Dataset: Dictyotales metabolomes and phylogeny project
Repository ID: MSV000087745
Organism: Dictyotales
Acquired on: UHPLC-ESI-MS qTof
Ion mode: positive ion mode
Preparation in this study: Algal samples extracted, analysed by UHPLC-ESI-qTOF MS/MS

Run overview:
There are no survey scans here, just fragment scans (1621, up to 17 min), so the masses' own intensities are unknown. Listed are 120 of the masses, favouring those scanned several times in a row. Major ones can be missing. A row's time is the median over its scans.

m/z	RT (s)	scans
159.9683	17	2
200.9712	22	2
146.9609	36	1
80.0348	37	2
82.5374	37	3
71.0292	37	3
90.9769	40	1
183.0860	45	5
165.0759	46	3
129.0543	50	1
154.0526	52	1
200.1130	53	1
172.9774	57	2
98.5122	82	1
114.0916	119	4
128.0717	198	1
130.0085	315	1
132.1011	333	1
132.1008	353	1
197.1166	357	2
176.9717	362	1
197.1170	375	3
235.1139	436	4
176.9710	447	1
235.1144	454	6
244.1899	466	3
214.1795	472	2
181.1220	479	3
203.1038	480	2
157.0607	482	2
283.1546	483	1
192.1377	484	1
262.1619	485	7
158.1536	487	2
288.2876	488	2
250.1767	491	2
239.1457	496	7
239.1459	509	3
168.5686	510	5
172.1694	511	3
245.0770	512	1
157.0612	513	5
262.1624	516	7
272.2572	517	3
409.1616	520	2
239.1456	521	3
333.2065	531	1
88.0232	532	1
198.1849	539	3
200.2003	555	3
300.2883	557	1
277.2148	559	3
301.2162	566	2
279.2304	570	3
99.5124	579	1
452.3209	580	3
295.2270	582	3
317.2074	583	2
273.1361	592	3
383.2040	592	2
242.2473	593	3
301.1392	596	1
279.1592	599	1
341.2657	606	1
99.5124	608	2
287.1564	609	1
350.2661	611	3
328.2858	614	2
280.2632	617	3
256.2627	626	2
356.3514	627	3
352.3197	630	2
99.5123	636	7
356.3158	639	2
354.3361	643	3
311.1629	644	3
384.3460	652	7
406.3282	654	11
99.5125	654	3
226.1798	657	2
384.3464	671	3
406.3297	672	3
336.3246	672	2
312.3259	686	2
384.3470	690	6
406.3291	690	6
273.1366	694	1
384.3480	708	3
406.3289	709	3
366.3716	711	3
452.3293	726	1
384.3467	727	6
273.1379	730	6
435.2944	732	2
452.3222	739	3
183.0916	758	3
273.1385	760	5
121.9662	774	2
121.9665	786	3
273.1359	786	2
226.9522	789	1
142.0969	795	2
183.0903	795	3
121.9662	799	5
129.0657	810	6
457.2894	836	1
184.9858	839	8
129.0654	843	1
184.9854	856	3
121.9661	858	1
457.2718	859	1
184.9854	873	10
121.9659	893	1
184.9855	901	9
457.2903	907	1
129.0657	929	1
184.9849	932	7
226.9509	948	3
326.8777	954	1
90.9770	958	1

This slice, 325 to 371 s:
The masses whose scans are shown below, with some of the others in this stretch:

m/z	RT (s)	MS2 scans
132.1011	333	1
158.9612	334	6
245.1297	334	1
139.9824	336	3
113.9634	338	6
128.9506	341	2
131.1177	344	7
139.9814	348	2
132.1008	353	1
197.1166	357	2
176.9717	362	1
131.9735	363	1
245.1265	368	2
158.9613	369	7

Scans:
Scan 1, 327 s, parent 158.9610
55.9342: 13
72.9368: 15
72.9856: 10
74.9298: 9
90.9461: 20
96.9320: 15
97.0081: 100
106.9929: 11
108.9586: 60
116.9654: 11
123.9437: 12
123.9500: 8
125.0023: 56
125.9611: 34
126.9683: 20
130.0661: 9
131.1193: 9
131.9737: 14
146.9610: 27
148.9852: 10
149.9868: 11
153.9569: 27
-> Reads as inorganic or metal-containing ion.

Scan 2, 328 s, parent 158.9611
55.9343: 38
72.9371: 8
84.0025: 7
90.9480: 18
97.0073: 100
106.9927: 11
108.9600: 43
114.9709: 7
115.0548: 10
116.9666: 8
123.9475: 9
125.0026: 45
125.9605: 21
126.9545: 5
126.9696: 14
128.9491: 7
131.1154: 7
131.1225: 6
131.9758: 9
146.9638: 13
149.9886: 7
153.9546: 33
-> Reads as inorganic or metal-containing ion.

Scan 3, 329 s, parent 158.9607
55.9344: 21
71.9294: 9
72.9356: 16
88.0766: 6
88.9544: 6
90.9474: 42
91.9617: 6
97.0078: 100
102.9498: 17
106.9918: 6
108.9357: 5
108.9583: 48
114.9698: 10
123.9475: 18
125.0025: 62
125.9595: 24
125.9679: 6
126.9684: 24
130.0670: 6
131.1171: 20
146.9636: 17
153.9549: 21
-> Reads as inorganic or metal-containing ion.

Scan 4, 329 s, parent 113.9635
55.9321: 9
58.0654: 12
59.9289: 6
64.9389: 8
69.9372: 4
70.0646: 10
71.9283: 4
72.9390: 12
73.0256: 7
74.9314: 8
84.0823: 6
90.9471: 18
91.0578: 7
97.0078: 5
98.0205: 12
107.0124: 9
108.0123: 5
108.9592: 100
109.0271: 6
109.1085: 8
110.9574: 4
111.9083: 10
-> Reads as inorganic or metal-containing ion. A better scan would help confirm this.

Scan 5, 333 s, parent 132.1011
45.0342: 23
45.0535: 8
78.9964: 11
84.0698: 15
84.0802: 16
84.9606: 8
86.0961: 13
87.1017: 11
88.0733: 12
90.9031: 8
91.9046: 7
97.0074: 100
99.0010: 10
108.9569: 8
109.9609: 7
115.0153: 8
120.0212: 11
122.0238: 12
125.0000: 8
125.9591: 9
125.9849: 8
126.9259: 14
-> Tentative composition C6H14NO2+. A better scan would help confirm this. Some main peaks are unassigned, so the spectrum may be mixed.

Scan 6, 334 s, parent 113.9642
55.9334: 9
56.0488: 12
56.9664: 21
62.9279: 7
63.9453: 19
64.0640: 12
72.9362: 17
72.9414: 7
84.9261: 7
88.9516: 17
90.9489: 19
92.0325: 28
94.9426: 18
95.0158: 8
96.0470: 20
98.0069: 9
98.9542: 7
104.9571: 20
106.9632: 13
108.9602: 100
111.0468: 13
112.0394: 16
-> Reads as inorganic or metal-containing ion.

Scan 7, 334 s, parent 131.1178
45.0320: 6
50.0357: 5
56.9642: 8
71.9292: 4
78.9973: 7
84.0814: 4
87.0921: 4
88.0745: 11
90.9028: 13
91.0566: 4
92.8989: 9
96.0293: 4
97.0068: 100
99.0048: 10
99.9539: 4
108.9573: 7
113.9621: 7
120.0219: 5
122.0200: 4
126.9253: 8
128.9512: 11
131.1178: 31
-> Tentative composition C6H15N2O+. Some main peaks are unassigned, so the spectrum may be mixed.

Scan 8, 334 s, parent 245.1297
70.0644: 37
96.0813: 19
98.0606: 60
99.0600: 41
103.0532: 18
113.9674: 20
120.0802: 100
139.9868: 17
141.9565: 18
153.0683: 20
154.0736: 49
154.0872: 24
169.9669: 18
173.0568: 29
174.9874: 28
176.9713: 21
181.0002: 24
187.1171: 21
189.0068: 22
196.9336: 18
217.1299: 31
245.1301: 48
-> Small ions: 120.0802 C8H10N+, 98.0606 C5H8NO+, 96.0813 C6H10N+, 70.0644 C4H8N+. No confident formula. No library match.

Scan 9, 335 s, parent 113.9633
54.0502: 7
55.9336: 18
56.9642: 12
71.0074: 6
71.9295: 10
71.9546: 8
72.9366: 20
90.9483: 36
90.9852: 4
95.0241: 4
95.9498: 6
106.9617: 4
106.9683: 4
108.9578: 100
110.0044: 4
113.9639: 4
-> Reads as inorganic or metal-containing ion.

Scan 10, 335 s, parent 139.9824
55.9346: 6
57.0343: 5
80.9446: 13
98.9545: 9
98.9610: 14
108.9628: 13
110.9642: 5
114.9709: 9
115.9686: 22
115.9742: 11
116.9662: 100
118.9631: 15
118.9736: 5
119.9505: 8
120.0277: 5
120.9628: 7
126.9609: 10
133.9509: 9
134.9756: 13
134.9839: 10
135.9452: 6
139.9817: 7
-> Reads as inorganic or metal-containing ion.

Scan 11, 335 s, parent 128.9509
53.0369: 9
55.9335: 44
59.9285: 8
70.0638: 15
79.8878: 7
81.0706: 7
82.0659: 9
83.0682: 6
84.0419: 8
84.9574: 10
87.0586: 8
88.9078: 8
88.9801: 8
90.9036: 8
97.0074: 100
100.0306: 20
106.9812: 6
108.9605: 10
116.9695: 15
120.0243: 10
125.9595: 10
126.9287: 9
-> No confident formula. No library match.

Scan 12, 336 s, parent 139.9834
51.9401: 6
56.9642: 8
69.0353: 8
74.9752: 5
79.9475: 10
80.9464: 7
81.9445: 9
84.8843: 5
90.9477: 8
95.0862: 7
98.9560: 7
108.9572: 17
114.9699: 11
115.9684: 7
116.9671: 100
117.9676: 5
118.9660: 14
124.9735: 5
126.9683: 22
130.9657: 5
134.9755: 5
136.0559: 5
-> Reads as inorganic or metal-containing ion.

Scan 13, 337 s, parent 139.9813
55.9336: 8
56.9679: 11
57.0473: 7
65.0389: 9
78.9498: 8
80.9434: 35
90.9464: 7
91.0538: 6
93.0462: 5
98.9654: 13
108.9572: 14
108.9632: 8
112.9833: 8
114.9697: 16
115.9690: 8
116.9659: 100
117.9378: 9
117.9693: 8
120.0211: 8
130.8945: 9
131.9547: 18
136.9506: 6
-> Reads as inorganic or metal-containing ion.

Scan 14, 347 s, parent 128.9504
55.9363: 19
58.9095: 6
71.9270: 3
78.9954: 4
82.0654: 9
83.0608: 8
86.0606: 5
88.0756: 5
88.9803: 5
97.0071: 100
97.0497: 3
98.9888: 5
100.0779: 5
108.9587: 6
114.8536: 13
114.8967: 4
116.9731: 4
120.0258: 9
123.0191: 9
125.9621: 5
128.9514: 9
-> Tentative composition C2H3Cl2O2+. Some main peaks are unassigned, so the spectrum may be mixed.

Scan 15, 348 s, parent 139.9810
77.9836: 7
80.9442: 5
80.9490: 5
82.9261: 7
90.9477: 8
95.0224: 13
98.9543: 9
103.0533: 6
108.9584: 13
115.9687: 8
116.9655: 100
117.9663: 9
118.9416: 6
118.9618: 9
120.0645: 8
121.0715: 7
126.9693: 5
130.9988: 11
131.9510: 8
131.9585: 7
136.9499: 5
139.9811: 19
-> Reads as inorganic or metal-containing ion.

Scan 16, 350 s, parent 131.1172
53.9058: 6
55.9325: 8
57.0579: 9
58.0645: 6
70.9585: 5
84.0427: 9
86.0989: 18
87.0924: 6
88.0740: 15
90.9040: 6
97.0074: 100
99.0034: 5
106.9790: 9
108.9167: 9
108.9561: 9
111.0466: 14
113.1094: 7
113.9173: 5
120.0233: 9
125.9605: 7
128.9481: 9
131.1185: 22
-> Tentative composition C6H15N2O+. Some main peaks are unassigned, so the spectrum may be mixed.

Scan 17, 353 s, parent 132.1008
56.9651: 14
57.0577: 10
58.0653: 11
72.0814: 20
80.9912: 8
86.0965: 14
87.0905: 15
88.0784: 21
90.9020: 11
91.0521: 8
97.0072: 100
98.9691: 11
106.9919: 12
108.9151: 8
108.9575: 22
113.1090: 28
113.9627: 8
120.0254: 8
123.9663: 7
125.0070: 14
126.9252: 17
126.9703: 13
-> Ion formula C6H14NO2+; adduct and structure open. A better scan would help confirm this. Some main peaks are unassigned, so the spectrum may be mixed.

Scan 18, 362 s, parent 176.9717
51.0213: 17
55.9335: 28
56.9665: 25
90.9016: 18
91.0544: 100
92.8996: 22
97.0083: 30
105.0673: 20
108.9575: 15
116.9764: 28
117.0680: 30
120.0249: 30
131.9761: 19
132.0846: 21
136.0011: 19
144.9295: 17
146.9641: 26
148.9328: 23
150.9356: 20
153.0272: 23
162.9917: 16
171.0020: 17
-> No confident formula. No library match.

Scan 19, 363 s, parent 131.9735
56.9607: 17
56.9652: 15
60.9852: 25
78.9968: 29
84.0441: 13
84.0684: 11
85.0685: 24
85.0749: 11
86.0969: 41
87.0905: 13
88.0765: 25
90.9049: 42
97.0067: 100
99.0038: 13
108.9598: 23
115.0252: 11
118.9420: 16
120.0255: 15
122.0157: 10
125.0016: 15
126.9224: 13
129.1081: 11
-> No confident formula. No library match.

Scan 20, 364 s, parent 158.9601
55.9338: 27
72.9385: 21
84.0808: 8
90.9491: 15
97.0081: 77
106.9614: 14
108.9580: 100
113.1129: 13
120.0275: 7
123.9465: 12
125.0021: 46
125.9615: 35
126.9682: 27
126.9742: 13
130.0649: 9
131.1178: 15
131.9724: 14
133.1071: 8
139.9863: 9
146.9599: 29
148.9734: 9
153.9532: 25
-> Reads as inorganic or metal-containing ion.

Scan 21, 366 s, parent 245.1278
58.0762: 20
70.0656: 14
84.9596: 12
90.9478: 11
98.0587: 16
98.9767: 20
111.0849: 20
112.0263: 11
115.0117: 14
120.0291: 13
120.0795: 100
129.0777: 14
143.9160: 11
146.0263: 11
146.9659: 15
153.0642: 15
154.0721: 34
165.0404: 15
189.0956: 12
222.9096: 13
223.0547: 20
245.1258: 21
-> Tentative composition C14H17N2O2+. Some main peaks are unassigned, so the spectrum may be mixed.

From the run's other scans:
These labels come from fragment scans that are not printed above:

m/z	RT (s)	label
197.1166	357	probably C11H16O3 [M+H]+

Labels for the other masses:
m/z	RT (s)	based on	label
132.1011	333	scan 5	tentatively C6H14NO2+ (the spectrum may be mixed)
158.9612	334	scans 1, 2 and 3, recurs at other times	probably an inorganic or metal-containing ion (perhaps background, or a peak's tail)
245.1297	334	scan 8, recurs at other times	unlabelled (perhaps background, or a peak's tail)
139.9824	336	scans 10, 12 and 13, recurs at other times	probably an inorganic or metal-containing ion (perhaps background, or a peak's tail)
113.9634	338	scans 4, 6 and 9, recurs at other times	probably an inorganic or metal-containing ion (perhaps background, or a peak's tail)
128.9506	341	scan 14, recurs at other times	tentatively C2H3Cl2O2+ (the spectrum may be mixed) (perhaps background, or a peak's tail)
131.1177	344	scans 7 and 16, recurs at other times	tentatively C6H15N2O+ (the spectrum may be mixed) (perhaps background, or a peak's tail)
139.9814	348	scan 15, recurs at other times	probably an inorganic or metal-containing ion (perhaps background, or a peak's tail)
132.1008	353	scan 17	probably C6H14NO2+ (the spectrum may be mixed)
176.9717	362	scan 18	unlabelled
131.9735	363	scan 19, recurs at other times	unlabelled (perhaps background, or a peak's tail)
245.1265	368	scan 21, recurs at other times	tentatively C14H17N2O2+ (the spectrum may be mixed) (perhaps background, or a peak's tail)
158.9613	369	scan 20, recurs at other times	probably an inorganic or metal-containing ion (perhaps background, or a peak's tail)